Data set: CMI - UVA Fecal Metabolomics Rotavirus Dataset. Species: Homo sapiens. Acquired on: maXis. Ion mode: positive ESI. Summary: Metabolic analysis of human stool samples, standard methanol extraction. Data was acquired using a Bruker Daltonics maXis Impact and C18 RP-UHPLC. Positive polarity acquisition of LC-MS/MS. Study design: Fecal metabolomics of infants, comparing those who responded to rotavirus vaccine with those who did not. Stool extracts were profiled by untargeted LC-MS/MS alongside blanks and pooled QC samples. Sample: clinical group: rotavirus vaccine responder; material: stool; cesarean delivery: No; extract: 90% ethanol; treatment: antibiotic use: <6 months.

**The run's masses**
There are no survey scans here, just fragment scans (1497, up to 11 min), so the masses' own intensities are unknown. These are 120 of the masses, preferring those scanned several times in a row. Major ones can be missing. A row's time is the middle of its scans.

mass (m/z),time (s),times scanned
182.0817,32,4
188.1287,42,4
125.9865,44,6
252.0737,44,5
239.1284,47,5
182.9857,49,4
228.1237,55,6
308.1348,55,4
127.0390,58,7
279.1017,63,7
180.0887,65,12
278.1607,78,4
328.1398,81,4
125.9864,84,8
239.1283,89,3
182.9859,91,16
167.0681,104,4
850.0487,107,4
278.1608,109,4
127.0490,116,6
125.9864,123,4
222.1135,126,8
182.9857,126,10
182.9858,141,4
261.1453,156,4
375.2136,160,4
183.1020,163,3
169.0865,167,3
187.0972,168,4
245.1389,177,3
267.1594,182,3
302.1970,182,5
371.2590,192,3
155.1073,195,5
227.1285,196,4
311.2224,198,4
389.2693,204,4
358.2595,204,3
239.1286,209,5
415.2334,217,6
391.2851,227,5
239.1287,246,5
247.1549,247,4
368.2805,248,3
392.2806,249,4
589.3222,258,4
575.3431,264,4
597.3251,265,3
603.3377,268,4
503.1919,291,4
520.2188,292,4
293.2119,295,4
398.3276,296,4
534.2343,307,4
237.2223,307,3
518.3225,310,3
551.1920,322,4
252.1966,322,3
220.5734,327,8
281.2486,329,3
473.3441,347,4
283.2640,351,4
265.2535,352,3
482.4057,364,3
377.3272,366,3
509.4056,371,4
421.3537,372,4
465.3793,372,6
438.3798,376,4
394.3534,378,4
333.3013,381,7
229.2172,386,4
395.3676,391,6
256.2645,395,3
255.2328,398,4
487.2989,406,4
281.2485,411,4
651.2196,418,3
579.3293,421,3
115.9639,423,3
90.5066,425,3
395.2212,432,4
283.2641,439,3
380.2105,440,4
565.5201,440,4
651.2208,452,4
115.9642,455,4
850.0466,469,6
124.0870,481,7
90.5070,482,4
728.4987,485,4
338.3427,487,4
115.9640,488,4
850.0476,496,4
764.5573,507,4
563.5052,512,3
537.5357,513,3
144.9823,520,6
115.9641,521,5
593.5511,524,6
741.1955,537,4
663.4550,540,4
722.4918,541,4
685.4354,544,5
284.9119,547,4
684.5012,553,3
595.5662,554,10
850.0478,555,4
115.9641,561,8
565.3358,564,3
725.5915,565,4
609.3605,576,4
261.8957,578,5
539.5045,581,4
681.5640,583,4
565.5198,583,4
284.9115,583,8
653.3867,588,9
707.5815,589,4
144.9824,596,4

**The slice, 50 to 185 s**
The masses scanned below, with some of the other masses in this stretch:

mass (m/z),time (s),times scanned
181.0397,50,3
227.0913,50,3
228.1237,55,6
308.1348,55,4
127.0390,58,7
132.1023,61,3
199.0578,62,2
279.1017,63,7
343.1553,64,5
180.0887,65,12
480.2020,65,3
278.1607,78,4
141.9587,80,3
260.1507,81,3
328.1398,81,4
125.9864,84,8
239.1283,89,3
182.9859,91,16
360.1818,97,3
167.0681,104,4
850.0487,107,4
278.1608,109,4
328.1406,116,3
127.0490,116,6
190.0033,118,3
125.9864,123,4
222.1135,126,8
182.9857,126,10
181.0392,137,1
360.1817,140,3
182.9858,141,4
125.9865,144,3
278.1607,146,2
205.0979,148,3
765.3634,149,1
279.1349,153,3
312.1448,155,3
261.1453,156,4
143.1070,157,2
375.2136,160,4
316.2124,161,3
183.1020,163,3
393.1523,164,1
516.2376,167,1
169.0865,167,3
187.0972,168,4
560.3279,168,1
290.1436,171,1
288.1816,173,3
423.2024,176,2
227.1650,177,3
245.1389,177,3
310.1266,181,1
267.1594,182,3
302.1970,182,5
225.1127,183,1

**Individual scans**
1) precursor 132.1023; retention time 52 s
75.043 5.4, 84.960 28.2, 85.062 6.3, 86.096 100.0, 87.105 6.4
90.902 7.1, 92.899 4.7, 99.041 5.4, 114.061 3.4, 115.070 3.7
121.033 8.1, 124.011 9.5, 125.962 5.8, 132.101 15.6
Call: C6H14NO2+; most likely C6H13NO2 as [M+H]+. No structure assigned. A better scan would help confirm this. Estimated probability 0.92.
Ranked candidates for C6H13NO2 [M+H]+: Leucine, CC(C)CC(N)C(=O)O 0.43 | Isoleucine, CCC(C)C(N)C(=O)O 0.07 | not listed 0.50

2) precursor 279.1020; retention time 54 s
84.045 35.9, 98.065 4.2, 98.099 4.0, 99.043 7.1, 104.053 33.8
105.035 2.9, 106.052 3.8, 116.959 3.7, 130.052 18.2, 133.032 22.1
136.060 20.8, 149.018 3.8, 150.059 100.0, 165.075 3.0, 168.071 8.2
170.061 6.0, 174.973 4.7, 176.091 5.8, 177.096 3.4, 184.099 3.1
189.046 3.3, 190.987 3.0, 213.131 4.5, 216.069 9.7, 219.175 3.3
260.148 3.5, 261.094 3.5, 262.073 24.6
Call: Assigned ions: 150.059 C5H12NO2S+, 133.032 C5H9O2S+, 104.053 C4H10NS+, 84.045 C4H6NO+. [M+H]+ of C10H18N2O5S; probably gamma-Glutamylmethionine, CSCCC(NC(=O)CCC(N)C(=O)O)C(=O)O or a near isomer. Estimated probability 0.78.
Ranked candidates for C10H18N2O5S [M+H]+: gamma-Glutamylmethionine, CSCCC(NC(=O)CCC(N)C(=O)O)C(=O)O 0.42 | not listed 0.58

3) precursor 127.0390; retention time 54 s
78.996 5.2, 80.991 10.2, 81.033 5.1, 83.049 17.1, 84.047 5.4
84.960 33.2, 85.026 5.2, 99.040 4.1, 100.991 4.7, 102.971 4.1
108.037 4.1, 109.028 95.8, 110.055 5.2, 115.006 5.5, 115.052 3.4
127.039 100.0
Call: Ion formula C6H7O3+; adduct and structure open. A better scan would help confirm this. Estimated probability 0.97.

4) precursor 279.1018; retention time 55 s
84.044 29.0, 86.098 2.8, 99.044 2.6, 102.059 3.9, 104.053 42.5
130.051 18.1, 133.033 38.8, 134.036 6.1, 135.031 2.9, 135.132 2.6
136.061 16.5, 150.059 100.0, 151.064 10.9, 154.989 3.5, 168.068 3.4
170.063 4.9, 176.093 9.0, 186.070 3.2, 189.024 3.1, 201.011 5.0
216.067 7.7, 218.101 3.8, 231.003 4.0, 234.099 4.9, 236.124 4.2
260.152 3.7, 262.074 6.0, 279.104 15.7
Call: [M+H]+ of C10H18N2O5S; a weak lead is gamma-Glutamylmethionine, CSCCC(NC(=O)CCC(N)C(=O)O)C(=O)O or something close to it. Estimated probability 0.69. Likely class: Carboxylic acids and derivatives. A better scan would help confirm this.
Ranked candidates for C10H18N2O5S [M+H]+: gamma-Glutamylmethionine, CSCCC(NC(=O)CCC(N)C(=O)O)C(=O)O 0.42 | not listed 0.58

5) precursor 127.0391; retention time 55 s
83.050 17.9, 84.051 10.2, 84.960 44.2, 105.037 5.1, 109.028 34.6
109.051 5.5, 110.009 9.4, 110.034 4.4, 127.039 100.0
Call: Ion formula C6H7O3+; adduct and structure open. A better scan would help confirm this.

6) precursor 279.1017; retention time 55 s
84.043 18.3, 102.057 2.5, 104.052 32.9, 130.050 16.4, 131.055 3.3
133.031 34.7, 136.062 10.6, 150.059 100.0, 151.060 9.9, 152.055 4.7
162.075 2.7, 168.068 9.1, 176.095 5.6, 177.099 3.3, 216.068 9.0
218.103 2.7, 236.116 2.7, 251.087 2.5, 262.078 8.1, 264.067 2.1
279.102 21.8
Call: Fragment formulas: 216.068 C9H14NO3S+, 168.068 C5H14NO3S+, 150.059 C5H12NO2S+, 133.031 C5H9O2S+, 130.050 C5H8NO3+, 104.052 C4H10NS+. [M+H]+ of C10H18N2O5S; probably gamma-Glutamylmethionine, CSCCC(NC(=O)CCC(N)C(=O)O)C(=O)O or a near isomer. Estimated probability 0.80.
Ranked candidates for C10H18N2O5S [M+H]+: gamma-Glutamylmethionine, CSCCC(NC(=O)CCC(N)C(=O)O)C(=O)O 0.44 | not listed 0.56

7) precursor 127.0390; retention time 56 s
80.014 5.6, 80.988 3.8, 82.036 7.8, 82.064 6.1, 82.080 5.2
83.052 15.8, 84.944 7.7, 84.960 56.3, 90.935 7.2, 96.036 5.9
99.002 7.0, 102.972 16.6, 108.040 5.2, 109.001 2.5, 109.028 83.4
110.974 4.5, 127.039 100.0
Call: Ion formula C6H7O3+; adduct and structure open. A better scan would help confirm this.

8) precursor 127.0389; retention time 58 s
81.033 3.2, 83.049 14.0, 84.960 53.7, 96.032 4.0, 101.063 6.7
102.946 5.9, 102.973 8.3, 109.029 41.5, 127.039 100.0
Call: Assigned product ions: 109.029 C6H5O2+, 83.049 C5H7O+, 81.033 C5H5O+. Ion formula C6H7O3+; adduct and structure open.

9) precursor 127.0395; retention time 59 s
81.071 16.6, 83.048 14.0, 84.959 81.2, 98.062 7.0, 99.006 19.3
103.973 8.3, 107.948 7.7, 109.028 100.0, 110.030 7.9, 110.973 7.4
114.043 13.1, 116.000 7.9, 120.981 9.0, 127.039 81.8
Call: Ion formula C6H7O3+; adduct and structure open. A better scan would help confirm this.

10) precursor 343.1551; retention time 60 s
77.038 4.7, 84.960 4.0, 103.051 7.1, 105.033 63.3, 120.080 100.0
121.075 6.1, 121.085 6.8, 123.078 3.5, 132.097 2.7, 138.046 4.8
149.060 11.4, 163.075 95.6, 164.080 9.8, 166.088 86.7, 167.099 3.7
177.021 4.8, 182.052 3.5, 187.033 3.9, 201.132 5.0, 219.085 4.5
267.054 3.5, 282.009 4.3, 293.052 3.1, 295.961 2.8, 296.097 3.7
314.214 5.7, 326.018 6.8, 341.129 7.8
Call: By mass alone: 120.080 C8H10N+, 103.051 C3H7N2O2+. Commonly read as 120.080 (phenylalanine immonium), though other structures fit.

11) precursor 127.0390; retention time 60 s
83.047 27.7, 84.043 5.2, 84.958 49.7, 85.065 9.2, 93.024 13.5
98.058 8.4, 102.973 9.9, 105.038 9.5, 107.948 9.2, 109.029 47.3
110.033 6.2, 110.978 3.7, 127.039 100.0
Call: Ion formula C6H7O3+; adduct and structure open. A better scan would help confirm this.

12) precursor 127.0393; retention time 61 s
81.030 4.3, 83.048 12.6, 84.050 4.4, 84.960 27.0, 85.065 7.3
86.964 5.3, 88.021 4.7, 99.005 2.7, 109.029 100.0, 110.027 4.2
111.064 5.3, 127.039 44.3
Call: Ion formula C6H7O3+; adduct and structure open. A better scan would help confirm this. Estimated probability 0.98.

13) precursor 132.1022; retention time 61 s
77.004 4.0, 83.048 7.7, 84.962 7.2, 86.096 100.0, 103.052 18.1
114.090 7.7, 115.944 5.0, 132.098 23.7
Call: [M+H]+ of C6H13NO2; a weak lead is Leucine, CC(C)CC(N)C(=O)O or something close to it. Estimated probability 0.59.

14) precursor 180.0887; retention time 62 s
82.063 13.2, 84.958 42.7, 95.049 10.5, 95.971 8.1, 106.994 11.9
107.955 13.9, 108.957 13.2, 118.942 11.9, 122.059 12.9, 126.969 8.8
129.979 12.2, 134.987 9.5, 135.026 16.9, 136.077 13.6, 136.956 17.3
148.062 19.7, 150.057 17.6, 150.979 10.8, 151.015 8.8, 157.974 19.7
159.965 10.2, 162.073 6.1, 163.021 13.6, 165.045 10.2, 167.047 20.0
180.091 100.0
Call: Mass differences fit CH4O to 148.062. By mass alone: 148.062 C6H6N5+.

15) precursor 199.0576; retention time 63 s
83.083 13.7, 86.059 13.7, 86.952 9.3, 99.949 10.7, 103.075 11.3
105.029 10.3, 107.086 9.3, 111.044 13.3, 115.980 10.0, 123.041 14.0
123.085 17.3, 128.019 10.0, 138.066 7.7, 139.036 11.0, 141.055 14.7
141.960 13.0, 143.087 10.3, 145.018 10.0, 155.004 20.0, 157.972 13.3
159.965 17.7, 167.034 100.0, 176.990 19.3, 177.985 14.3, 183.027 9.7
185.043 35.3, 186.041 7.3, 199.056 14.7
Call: Ion formula C7H12NaO5+; adduct and structure open. A better scan would help confirm this. Much of the strong signal is not assigned to this ion.

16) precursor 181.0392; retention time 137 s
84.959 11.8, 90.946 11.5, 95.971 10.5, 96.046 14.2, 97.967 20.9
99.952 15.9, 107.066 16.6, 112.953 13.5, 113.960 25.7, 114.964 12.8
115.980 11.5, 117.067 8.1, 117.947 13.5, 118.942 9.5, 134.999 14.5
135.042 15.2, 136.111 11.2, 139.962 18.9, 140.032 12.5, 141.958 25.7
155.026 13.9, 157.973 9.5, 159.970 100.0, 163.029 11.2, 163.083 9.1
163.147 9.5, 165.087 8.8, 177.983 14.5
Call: Likely inorganic or metal-containing ion. Estimated probability 0.65.

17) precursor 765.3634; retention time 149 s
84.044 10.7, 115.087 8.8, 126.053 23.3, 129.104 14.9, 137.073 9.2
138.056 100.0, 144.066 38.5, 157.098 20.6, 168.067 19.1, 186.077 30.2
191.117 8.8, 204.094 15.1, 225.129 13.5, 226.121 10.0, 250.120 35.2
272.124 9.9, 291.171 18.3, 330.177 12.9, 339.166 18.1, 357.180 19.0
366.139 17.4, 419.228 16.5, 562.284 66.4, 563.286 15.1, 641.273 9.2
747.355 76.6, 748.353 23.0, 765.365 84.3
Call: By mass alone: 144.066 C6H10NO3+, 138.056 C7H8NO2+, 115.087 C5H11N2O+, 84.044 C4H6NO+.

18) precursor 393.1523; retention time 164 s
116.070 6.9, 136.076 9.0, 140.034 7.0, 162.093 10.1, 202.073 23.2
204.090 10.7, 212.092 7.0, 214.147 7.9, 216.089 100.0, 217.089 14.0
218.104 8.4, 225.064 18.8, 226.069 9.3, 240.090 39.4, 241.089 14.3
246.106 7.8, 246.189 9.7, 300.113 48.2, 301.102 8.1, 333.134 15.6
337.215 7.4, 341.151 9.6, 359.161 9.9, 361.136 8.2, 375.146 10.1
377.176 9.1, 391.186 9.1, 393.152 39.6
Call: [M+H]+ of C16H20N6O6; best candidate, uncertain: COC(=O)NC(C(=O)OC)C(O)Cc1c(C)nc2n(C)c3nc[nH]c3c(=O)n12. A better scan would help confirm this. Estimated probability 0.60.
Ranked candidates for C16H20N6O6 [M+H]+: COC(=O)NC(C(=O)OC)C(O)Cc1c(C)nc2n(C)c3nc[nH]c3c(=O)n12 0.60 | not listed 0.40

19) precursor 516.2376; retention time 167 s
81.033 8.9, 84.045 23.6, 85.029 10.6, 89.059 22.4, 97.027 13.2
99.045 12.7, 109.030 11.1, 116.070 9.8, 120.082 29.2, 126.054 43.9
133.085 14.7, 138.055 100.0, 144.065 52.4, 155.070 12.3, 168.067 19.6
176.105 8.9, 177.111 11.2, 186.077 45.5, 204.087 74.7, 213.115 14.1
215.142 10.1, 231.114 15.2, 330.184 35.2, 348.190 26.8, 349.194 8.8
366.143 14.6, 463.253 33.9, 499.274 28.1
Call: Fragment formulas: 330.184 C17H29ClNO3+, 204.087 C8H14NO5+, 144.065 C6H10NO3+, 138.055 C7H8NO2+, 126.054 C6H8NO2+, 120.082 C8H10N+. Ion formula probably C25H39ClNO8+. Estimated probability 0.77. Likely class: Organooxygen compounds.

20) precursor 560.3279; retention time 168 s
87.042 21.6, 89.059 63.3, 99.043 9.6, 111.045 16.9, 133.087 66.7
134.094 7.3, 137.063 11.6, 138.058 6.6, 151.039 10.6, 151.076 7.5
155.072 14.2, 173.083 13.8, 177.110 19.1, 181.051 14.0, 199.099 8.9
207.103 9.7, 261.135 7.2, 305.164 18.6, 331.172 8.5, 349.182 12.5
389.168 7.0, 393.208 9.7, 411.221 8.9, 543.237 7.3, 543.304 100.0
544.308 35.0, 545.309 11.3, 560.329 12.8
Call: By mass alone: 89.059 C4H9O2+. Commonly read as 89.059 (polyethylene glycol unit), though other structures fit.

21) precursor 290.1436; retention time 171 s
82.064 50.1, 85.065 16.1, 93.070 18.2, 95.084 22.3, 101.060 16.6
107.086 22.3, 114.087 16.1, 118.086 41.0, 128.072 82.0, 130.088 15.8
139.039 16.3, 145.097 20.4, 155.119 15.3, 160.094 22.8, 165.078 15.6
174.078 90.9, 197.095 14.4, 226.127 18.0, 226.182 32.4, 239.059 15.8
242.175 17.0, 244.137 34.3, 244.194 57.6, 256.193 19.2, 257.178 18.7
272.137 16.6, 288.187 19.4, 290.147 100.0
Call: Mass differences fit CH2O2 to 244.137, CH2O2 + H2O to 226.127. By mass alone: 174.078 C8H8N5+, 101.060 C5H9O2+, 93.070 C7H9+, 85.065 C5H9O+.

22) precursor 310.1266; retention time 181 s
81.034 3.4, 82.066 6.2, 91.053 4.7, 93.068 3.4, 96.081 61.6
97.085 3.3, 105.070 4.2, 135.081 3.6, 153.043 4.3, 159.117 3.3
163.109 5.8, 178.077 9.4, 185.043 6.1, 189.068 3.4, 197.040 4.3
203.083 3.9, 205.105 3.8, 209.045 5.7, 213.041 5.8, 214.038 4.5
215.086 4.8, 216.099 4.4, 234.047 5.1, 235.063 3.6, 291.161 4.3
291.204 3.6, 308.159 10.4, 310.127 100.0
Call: Assigned product ions: 96.081 C6H10N+, 82.066 C5H8N+. [M+H]+ of C19H19NOS; best candidate, uncertain: Ketotifen, CN1CCC(=C2c3ccccc3CC(=O)c3sccc32)CC1. Estimated probability 0.58.
Ranked candidates for C19H19NOS [M+H]+: Ketotifen, CN1CCC(=C2c3ccccc3CC(=O)c3sccc32)CC1 0.58 | CN1CCC(=C2c3ccccc3C(=O)Cc3sccc32)CC1 0.08 | CN1CCC(=C2c3ccccc3CC(=O)c3ccsc32)CC1 0.04 | not listed 0.30

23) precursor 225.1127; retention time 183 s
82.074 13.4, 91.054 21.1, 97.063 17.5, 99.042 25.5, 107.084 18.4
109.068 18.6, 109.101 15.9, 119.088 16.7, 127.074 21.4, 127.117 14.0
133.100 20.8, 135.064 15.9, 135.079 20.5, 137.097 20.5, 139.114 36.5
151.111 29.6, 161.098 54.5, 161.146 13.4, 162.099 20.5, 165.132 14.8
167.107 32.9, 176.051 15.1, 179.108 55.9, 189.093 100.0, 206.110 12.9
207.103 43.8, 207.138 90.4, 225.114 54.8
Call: Mass differences fit H2O to 207.103, CH2O2 to 179.108, C2H2O3 to 151.111. By mass alone: 167.107 C10H15O2+, 109.101 C8H13+, 91.054 C7H7+. Commonly read as 91.054 (benzyl or tropylium), though other structures fit.

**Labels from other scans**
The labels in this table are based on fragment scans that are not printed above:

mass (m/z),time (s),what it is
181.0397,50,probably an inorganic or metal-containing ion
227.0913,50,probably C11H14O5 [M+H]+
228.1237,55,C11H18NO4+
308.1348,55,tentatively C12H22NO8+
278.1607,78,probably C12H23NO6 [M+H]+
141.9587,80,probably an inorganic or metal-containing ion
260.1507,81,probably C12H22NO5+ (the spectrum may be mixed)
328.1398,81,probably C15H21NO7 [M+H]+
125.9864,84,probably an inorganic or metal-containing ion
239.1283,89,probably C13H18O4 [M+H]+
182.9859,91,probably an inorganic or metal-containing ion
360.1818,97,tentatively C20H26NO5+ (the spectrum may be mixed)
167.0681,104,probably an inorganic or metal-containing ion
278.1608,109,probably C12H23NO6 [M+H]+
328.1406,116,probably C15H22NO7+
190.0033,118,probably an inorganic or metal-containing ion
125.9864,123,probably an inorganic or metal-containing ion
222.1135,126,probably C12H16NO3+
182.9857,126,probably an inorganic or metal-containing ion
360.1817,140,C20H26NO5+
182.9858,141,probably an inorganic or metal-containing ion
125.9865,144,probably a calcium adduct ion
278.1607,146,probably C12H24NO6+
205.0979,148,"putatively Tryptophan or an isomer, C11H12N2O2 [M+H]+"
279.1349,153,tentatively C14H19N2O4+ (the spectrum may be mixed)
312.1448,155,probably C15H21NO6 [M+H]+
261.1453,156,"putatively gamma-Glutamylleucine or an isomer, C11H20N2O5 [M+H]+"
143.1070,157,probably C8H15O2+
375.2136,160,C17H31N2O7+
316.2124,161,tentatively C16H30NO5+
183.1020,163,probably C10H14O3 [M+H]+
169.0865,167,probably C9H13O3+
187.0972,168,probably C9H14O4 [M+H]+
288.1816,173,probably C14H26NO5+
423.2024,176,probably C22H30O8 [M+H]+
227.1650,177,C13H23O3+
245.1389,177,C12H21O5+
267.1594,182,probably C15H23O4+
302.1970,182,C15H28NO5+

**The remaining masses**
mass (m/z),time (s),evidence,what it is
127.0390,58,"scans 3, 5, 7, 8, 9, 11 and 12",probably C6H7O3+
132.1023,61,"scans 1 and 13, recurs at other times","tentatively Leucine or an isomer, C6H13NO2 [M+H]+ (perhaps background, or a peak's tail)"
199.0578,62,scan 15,probably C7H12NaO5+ (the spectrum may be mixed)
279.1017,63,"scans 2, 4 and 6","likely gamma-Glutamylmethionine or an isomer, C10H18N2O5S [M+H]+"
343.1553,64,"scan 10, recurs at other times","unlabelled (perhaps background, or a peak's tail)"
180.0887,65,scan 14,unlabelled
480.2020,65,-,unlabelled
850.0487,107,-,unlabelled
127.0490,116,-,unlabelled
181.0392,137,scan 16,probably an inorganic or metal-containing ion
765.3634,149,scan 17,unlabelled
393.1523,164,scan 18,"tentatively COC(=O)NC(C(=O)OC)C(O)Cc1c(C)nc2n(C)c3nc[nH]c3c(=O)n12, C16H20N6O6 [M+H]+"
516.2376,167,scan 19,tentatively C25H39ClNO8+
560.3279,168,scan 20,unlabelled
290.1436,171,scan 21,unlabelled
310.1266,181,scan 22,"tentatively Ketotifen, C19H19NOS [M+H]+"
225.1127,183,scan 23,unlabelled